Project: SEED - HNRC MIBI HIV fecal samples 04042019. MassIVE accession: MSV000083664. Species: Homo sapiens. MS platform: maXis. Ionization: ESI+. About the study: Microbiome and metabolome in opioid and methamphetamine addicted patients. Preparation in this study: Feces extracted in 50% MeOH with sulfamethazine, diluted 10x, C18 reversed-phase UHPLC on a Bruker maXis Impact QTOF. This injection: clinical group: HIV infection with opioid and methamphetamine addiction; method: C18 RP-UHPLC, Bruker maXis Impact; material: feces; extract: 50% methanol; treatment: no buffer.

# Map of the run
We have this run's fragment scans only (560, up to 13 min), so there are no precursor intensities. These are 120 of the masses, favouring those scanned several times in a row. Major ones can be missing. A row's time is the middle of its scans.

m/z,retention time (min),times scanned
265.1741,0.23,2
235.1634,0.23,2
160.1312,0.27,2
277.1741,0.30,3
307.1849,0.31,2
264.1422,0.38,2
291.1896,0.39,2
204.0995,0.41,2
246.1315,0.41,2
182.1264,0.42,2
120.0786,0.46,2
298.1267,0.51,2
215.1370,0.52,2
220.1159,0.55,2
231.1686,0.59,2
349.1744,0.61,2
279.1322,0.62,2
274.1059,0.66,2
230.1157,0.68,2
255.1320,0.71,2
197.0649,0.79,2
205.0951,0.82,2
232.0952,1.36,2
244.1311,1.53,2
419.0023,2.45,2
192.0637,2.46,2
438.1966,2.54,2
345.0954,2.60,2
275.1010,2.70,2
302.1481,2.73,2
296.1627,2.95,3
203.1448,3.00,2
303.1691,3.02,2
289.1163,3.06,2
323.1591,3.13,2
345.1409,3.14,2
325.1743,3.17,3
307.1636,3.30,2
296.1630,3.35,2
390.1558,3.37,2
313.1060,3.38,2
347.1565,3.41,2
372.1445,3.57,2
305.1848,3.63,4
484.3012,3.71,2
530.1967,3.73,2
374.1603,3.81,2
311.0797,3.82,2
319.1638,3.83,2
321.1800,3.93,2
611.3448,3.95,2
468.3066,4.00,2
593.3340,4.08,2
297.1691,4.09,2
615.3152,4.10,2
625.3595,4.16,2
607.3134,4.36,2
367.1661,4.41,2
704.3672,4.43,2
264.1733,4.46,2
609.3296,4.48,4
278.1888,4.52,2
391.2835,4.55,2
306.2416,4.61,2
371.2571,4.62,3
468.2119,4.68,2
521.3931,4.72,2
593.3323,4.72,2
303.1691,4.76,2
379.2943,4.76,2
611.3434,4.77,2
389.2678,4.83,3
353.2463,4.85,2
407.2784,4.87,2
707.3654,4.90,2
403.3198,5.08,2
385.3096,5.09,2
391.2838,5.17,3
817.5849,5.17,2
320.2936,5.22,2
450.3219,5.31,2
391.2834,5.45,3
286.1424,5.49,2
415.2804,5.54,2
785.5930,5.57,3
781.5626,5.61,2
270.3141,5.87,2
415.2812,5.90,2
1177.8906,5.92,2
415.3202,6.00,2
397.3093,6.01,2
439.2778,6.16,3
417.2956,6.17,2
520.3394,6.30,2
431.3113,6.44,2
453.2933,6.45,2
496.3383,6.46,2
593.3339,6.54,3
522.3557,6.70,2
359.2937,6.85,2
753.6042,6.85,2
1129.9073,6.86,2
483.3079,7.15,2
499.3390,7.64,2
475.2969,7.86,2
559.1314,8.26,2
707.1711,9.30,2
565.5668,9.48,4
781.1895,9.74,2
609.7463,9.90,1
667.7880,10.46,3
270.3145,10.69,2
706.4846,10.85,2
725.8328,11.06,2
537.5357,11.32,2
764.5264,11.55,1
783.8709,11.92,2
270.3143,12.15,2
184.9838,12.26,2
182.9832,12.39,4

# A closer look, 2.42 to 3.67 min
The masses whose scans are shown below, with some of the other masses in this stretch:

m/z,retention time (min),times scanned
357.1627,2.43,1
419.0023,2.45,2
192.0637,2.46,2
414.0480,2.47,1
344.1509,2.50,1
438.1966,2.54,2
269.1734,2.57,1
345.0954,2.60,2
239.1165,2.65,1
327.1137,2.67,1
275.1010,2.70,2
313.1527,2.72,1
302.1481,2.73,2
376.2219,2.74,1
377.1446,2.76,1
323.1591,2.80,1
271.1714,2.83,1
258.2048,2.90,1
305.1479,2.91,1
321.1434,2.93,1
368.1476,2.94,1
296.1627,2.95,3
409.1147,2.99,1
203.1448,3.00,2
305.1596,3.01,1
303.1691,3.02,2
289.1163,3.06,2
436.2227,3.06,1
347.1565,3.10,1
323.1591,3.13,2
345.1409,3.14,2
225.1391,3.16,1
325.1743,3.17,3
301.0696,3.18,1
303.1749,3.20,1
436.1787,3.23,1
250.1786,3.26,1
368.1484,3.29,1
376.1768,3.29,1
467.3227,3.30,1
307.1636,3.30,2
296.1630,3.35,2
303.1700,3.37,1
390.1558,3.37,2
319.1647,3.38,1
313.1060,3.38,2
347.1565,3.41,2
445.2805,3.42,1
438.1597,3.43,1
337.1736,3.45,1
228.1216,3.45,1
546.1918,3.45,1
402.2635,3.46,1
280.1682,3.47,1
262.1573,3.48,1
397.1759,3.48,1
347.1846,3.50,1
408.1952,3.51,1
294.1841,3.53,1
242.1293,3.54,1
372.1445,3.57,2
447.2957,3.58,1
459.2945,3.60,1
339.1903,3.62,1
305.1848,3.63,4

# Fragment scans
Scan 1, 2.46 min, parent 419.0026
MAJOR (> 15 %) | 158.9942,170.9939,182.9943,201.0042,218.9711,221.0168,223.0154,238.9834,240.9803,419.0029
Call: [M+Na]+ of C12H19Cl3O8; probably Sucralose, OCC1OC(OC2(CCl)OC(CCl)C(O)C2O)C(O)C(O)C1Cl or a near isomer. (p = 0.85). Class: Organooxygen compounds.
Structure candidates for C12H19Cl3O8 [M+Na]+, most likely first: 31% Sucralose, OCC1OC(OC2(CCl)OC(CCl)C(O)C2O)C(O)C(O)C1Cl; 18% OC1C(CCl)OC(OC2(CCl)OC(CCl)C(O)C2O)C(O)C1O; 12% OCC1OC(CCl)(OC2OC(CCl)C(Cl)C(O)C2O)C(O)C1O; 11% OCC1(OC2OC(CCl)C(Cl)C(O)C2O)OC(CCl)C(O)C1O; 8% CC1(OC2OC(CO)C(Cl)C(O)C2O)OC(C(Cl)Cl)C(O)C1O; 20% other

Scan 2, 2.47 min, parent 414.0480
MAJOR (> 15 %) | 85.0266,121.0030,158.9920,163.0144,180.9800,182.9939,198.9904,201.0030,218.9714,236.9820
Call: Comes out with scan 1, and together they fit one molecule, C12H19Cl3O8, as [M+Na]+ there and [M+NH4]+ here. Peaks explained: 198.9904 C6H9Cl2O3+, 163.0144 C6H8ClO3+, 121.0030 C4H6ClO2+, 85.0266 C4H5O2+. [M+NH4]+ of C12H19Cl3O8; probably Sucralose, OCC1OC(OC2(CCl)OC(CCl)C(O)C2O)C(O)C(O)C1Cl or a near isomer. (p = 0.85). Class: Organooxygen compounds.
Structure candidates for C12H19Cl3O8 [M+NH4]+, most likely first: 18% Sucralose, OCC1OC(OC2(CCl)OC(CCl)C(O)C2O)C(O)C(O)C1Cl; 15% OCC1OC(CCl)(OC2OC(CCl)C(Cl)C(O)C2O)C(O)C1O; 15% OCC1(OC2OC(CCl)C(Cl)C(O)C2O)OC(CCl)C(O)C1O; 10% OC1C(CCl)OC(OC2(CCl)OC(CCl)C(O)C2O)C(O)C1O; 8% CC1(OC2OC(CO)C(Cl)C(O)C2O)OC(C(Cl)Cl)C(O)C1O; 34% other

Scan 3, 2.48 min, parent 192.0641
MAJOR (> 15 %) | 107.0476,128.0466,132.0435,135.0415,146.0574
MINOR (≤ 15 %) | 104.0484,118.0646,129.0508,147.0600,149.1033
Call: The precursor loses CH2O2 (formic acid (or H2O + CO)) to 146.0574, C2H4O2 (acetic acid) to 132.0435. [M+H]+ of C10H9NO3. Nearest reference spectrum (2-oxo-2,3-dihydro-1H-indol-3-yl)acetic acid, O=C(O)CC1C(O)=Nc2ccccc21; the fit is partial, so an isomer is as likely. (Organoheterocyclic compounds > Indoles and derivatives)

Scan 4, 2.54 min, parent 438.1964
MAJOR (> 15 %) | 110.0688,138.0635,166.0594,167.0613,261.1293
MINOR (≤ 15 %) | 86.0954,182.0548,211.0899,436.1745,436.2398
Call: Likely formula C19H27N5O7 ([M+H]+, ion C19H28N5O7+). (p = 0.80) Class: Carboxylic acids and derivatives. This scan alone may not settle the call.

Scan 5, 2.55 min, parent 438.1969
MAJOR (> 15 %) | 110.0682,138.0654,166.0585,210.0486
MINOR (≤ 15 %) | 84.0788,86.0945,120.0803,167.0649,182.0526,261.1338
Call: Fragment formulas: 210.0486 C8H8N3O4+, 166.0585 C7H8N3O2+, 138.0654 C6H8N3O+. Likely formula C19H27N5O7 ([M+H]+, ion C19H28N5O7+). (p = 0.80)

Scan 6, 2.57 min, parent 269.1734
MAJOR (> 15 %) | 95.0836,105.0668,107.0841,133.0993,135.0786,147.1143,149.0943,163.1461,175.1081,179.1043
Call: Ion formula C15H25O4+; adduct and structure open. (p = 1.00). Class: Prenol lipids.
Structure candidates for C15H24O4 [M+H]+, most likely first: 6% Deoxydihydro-artemisinin, CC1CCC2C(C)C(O)OC3OC4(C)CCC1C32O4; 4% CC1CCC2C(C)COC3OC4(C)CCC1C32OO4; 90% other

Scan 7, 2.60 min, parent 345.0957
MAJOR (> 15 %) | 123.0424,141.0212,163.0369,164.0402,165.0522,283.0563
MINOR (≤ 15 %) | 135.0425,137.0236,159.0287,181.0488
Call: Peaks explained: 283.0563 C16H11O5+, 181.0488 C9H9O4+, 165.0522 C9H9O3+, 163.0369 C9H7O3+, 135.0425 C8H7O2+, 123.0424 C7H7O2+. Ion formula C18H17O7+; adduct and structure open. (p = 0.92)

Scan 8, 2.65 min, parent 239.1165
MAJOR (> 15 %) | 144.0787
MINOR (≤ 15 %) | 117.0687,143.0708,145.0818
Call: Level 4: C15H14N2O | [M+H]+.

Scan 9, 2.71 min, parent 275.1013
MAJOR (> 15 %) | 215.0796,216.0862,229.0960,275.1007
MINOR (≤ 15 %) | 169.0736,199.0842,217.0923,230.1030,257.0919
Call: Likely formula C14H14N2O4 ([M+H]+, ion C14H15N2O4+). (p = 0.78)

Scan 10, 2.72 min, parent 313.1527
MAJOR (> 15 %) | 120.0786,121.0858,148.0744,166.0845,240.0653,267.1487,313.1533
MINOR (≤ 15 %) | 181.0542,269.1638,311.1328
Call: Fragments: 269.1638 C17H21N2O+, 166.0845 C9H12NO2+, 148.0744 C9H10NO+, 121.0858 C5H13O3+, 120.0786 C8H10N+. Likely formula C18H20N2O3 ([M+H]+, ion C18H21N2O3+). (p = 0.86).
Structure candidates for C18H20N2O3 [M+H]+, most likely first: 20% Phe-Phe, NC(Cc1ccccc1)C(=O)NC(Cc1ccccc1)C(=O)O; 80% other

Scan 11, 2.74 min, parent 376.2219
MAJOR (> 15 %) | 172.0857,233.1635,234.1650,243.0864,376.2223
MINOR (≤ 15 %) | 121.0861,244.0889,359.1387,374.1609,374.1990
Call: Best ion formula, uncertain: C20H30N3O4+. This ion alone may not settle the call. (p = 0.69)

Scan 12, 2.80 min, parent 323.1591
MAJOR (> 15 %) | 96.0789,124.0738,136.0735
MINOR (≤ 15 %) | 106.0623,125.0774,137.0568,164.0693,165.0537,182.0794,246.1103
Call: Peaks explained: 124.0738 C7H10NO+, 96.0789 C6H10N+. Ion formula C16H23N2O5+; adduct and structure open. (p = 0.98)

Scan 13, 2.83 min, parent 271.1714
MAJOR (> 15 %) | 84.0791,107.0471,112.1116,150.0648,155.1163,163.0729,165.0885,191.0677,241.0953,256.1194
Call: Fragments with one fitting formula: 112.1116 C7H14N+, 84.0791 C5H10N+. Commonly read as 84.0791 (lysine or pipecolate immonium), though other structures fit.

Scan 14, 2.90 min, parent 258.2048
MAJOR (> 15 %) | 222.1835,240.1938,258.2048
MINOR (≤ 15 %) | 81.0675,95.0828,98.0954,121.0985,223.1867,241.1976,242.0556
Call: Neutral losses: H2O to 240.1938. Likely formula C14H27NO3 ([M+H]+, ion C14H28NO3+). This scan alone may not settle the call. (p = 0.79).
Structure candidates for C14H27NO3 [M+H]+, most likely first: 20% CC1NC(CCCCCCCC(=O)O)CCC1O; 80% other

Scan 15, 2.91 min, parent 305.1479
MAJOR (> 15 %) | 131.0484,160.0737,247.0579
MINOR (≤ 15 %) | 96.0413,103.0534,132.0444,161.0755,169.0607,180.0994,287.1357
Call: Fragments: 287.1357 C16H19N2O3+, 180.0994 C10H14NO2+, 160.0737 C10H10NO+, 131.0484 C9H7O+. Likely formula C16H20N2O4 ([M+H]+, ion C16H21N2O4+). (p = 0.90)

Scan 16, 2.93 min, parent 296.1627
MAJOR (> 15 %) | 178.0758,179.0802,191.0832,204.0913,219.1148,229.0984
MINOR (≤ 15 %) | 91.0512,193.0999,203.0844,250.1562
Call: Comes out with scan 14, and the two masses fit one molecule, C14H27NO3, as [M+H]+ there and [M+K]+ here. Without that clue: Fragments: 229.0984 C18H13+, 219.1148 C17H15+, 191.0832 C15H11+. Likely formula C19H21NO2 ([M+H]+, ion C19H22NO2+). (p = 0.97).
Structure candidates for C19H21NO2 [M+H]+, most likely first: 15% CNCCCC1(C(=O)O)c2ccccc2Cc2ccccc21 (in silico); 85% other

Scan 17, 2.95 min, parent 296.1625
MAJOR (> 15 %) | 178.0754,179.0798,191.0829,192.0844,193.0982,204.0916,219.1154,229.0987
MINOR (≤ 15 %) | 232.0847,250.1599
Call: Elutes with scan 14, and together they fit one molecule, C14H27NO3, as [M+H]+ there and [M+K]+ here. Going by this scan only: Assigned product ions: 229.0987 C18H13+, 219.1154 C17H15+, 193.0982 C15H13+, 191.0829 C15H11+. Ion formula C19H22NO2+; adduct and structure open. (p = 0.99)

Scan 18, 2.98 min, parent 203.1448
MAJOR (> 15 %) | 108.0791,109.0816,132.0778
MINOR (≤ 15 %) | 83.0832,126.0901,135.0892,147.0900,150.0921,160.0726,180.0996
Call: Not annotated.

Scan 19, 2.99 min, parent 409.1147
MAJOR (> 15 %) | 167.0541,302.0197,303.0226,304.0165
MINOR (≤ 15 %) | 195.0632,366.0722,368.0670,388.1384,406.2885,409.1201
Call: Assigned ions: 366.0722 C17H17ClNO6+, 195.0632 C10H11O4+, 167.0541 C5H11O6+. Best ion formula, uncertain: C19H22ClN2O6+. Some main peaks are unassigned, so the spectrum may be mixed.

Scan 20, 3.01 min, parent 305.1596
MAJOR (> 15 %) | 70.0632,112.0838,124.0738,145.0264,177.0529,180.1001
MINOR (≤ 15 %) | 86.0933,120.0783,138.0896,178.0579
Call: Fragments with one fitting formula: 70.0632 C4H8N+. Commonly read as 70.0632 (proline immonium), though other structures fit. Tentative formulas, best first: C15H21N4O3+, score 0.34.

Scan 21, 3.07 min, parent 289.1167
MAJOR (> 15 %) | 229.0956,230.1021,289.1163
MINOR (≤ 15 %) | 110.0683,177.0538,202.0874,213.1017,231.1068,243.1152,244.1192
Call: Fragment formulas: 229.0956 C13H13N2O2+, 213.1017 C13H13N2O+, 177.0538 C10H9O3+. Likely formula C15H16N2O4 ([M+H]+, ion C15H17N2O4+). (p = 0.77)

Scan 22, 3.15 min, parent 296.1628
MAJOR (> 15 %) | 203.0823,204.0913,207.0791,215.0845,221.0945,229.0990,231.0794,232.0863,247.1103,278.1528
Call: This mass peaks at the same time as that of scan 14, and the two masses fit one molecule, C14H27NO3, as [M+H]+ there and [M+K]+ here. From this scan alone: Fragment formulas: 247.1103 C18H15O+, 229.0990 C18H13+, 221.0945 C16H13O+, 207.0791 C15H11O+. Likely formula C19H21NO2 ([M+H]+, ion C19H22NO2+). (p = 0.91) Class: Dibenzocycloheptenes.

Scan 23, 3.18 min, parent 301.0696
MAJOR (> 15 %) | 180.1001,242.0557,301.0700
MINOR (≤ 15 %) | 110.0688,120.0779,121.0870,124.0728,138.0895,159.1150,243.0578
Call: Ion formula C16H13O6+; adduct and structure open. This scan alone may not settle the call. (p = 0.93)

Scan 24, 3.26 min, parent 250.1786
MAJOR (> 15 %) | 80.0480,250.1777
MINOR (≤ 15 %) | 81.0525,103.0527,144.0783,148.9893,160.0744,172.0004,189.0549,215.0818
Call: Best ion formula, uncertain: C15H24NO2+. This scan alone may not settle the call.

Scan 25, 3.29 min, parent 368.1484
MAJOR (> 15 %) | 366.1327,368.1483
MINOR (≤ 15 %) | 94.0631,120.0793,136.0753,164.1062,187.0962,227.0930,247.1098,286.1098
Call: Fragment formulas: 247.1098 C18H15O+, 164.1062 C10H14NO+, 120.0793 C8H10N+, 94.0631 C6H8N+. Likely formula C21H21NO5 ([M+H]+, ion C21H22NO5+). (p = 0.76).
Structure candidates for C21H21NO5 [M+H]+, most likely first: 18% Corycavamine, CC1C(=O)c2cc3c(cc2CCN(C)Cc2c1ccc1c2OCO1)OCO3; 82% other

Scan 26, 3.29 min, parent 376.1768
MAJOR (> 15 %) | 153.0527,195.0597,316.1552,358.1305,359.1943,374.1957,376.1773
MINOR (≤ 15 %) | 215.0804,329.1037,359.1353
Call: Neutral losses: C2H4O2 to 316.1552. Best ion formula, uncertain: C17H30NO6S+. This scan alone may not settle the call.

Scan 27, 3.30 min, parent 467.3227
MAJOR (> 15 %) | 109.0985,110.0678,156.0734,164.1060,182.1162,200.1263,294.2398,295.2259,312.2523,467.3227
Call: No annotation.

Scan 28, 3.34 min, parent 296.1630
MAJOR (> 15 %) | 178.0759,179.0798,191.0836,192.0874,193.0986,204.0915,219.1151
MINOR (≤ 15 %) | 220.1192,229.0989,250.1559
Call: Peaks explained: 219.1151 C17H15+, 191.0836 C15H11+. Ion formula C19H22NO2+; adduct and structure open. (p = 0.99)

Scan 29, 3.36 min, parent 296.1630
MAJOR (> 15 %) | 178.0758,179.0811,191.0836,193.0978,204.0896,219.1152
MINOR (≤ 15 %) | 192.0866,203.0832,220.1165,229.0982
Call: Peaks explained: 219.1152 C17H15+, 193.0978 C15H13+, 191.0836 C15H11+. Ion formula C19H22NO2+; adduct and structure open. (p = 0.99)

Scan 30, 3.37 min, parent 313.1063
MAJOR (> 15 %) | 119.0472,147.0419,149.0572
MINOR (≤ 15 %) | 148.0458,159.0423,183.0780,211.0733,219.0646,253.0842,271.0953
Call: Assigned ions: 271.0953 C16H15O4+, 253.0842 C16H13O3+, 211.0733 C14H11O2+, 149.0572 C9H9O2+, 147.0419 C9H7O2+, 119.0472 C8H7O+. Ion formula C18H17O5+; adduct and structure open. (p = 0.99)

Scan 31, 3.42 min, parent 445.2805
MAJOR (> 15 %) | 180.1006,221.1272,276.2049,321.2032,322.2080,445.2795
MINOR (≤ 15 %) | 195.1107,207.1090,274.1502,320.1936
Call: Tentative formulas, best first: C22H42N2O5P+, score 0.16.

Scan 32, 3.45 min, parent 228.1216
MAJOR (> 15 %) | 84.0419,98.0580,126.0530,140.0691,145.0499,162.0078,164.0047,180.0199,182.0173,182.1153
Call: Neutral losses: CH2O2 to 182.1153. Assigned product ions: 182.1153 C10H16NO2+, 140.0691 C7H10NO2+, 126.0530 C6H8NO2+, 98.0580 C5H8NO+. Best ion formula, uncertain: C11H18NO4+. (p = 0.54)

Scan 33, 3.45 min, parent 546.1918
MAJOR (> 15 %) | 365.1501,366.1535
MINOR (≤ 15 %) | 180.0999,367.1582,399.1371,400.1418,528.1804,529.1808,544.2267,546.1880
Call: Tentative formulas, best first: C25H33NNaO11+, score 0.43; C22H32N3O13+, score 0.11.

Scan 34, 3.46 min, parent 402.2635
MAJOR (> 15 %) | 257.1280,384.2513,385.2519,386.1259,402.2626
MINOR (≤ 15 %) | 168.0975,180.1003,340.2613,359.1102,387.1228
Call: Neutral losses: H2O to 384.2513. Ion formula C24H36NO4+; adduct and structure open. This scan alone may not settle the call.

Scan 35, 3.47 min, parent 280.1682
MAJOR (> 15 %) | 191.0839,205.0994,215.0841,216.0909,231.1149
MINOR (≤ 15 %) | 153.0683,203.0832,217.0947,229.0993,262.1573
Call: Fragment formulas: 231.1149 C18H15+, 205.0994 C16H13+, 191.0839 C15H11+, 153.0683 C12H9+. Ion formula C19H22NO+; adduct and structure open. (p = 1.00) Class: Dibenzocycloheptenes.

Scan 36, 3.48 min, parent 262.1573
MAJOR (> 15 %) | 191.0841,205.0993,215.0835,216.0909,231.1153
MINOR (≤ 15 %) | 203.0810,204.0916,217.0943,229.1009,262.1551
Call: Assigned ions: 231.1153 C18H15+, 205.0993 C16H13+, 191.0841 C15H11+. Ion formula C19H20N+; adduct and structure open. (p = 1.00) Class: Dibenzocycloheptenes.

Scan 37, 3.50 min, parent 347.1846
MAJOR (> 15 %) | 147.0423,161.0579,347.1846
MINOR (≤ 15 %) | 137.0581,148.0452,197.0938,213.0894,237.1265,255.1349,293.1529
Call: Best ion formula, uncertain: C20H27O5+. This scan alone may not settle the call. (p = 0.90)

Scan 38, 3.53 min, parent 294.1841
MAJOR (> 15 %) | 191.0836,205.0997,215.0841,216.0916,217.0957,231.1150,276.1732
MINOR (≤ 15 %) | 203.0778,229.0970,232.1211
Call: Peaks explained: 276.1732 C20H22N+, 231.1150 C18H15+, 205.0997 C16H13+, 191.0836 C15H11+. Likely formula C20H23NO ([M+H]+, ion C20H24NO+). (p = 0.99). Class: Dibenzocycloheptenes.
Structure candidates for C20H23NO [M+H]+, most likely first: 47% E-10-Hydroxyamitriptyline, CN(C)CCC=C1c2ccccc2CC(O)c2ccccc21; 9% CN(C)CCCC1(O)C=c2ccccc2=Cc2ccccc21; 5% CN(C)CCCC1(O)c2ccccc2C=Cc2ccccc21; 39% other

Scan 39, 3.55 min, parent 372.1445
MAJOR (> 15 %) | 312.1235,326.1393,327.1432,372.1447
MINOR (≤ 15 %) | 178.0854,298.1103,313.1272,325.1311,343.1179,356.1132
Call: Unknown.

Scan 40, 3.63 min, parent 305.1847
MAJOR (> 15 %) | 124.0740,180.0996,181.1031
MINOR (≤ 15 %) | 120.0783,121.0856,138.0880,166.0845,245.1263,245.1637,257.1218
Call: Peaks explained: 180.0996 C10H14NO2+, 124.0740 C7H10NO+. Ion formula C17H25N2O3+; adduct and structure open. (p = 0.98)

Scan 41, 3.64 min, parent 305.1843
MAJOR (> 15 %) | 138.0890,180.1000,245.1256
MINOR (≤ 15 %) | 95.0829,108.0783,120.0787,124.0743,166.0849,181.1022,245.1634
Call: Peaks explained: 245.1256 C14H17N2O2+, 180.1000 C10H14NO2+, 138.0890 C8H12NO+. Ion formula C17H25N2O3+; adduct and structure open. (p = 0.98)

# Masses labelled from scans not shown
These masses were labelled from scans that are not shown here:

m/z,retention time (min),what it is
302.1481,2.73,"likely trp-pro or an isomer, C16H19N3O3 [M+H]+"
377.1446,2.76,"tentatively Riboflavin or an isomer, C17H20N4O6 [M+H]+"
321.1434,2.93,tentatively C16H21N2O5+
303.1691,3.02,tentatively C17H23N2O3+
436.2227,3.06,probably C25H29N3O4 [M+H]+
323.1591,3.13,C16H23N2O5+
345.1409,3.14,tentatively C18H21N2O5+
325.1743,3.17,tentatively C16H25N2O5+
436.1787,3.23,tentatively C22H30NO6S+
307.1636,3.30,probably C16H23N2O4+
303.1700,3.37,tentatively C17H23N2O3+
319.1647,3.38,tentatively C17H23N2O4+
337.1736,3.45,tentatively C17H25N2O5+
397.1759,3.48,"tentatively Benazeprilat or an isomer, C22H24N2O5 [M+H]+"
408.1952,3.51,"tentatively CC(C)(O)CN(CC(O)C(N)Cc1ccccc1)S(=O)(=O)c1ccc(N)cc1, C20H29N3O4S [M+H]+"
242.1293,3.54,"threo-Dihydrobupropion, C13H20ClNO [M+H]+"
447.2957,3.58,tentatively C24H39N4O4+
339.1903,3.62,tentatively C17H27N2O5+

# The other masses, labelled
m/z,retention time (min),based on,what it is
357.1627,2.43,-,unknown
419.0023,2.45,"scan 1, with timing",probably [M+Na]+ of the molecule that gives 414.0480 (likely Sucralose or an isomer)
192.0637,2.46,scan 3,"tentatively (2-oxo-2,3-dihydro-1H-indol-3-yl)acetic acid or an isomer, C10H9NO3 [M+H]+"
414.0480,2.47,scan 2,"likely Sucralose or an isomer, C12H19Cl3O8 [M+NH4]+"
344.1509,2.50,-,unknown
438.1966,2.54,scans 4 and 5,probably C19H27N5O7 [M+H]+
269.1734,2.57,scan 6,C15H25O4+
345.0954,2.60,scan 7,C18H17O7+
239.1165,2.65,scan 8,probably C15H14N2O [M+H]+
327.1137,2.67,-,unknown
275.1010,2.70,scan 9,probably C14H14N2O4 [M+H]+
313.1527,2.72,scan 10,probably C18H20N2O3 [M+H]+
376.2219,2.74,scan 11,tentatively C20H30N3O4+
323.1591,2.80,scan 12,C16H23N2O5+
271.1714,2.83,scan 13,unknown
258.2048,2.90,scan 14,probably C14H27NO3 [M+H]+
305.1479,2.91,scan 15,probably C16H20N2O4 [M+H]+
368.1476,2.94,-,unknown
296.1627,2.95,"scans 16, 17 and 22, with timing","probably C19H21NO2 [M+H]+, though it may just be [M+K]+ of the molecule that gives 258.2048 (C14H27NO3)"
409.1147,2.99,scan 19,tentatively C19H22ClN2O6+ (the spectrum may be mixed)
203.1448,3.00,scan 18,unknown
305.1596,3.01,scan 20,unknown
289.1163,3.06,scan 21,probably C15H16N2O4 [M+H]+
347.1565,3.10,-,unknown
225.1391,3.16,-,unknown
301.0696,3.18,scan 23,probably C16H13O6+
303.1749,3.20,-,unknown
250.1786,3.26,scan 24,tentatively C15H24NO2+
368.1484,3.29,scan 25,probably C21H21NO5 [M+H]+
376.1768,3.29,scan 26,tentatively C17H30NO6S+
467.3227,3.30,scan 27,unknown
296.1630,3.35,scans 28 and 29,C19H22NO2+
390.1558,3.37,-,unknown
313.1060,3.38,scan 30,C18H17O5+
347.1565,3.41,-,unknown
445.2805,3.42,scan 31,unknown
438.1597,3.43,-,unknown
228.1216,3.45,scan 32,tentatively C11H18NO4+
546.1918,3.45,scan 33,unknown
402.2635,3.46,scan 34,probably C24H36NO4+
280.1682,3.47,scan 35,C19H22NO+
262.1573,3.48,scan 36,C19H20N+
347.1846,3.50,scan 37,tentatively C20H27O5+
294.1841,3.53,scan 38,probably C20H23NO [M+H]+
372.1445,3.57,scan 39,unknown
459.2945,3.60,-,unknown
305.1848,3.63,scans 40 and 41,C17H25N2O3+

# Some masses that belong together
- At 2.47 min, 2 masses probably come from one molecule, likely Sucralose or an isomer (C12H19Cl3O8): 414.0480 [M+NH4]+ and 419.0023 [M+Na]+.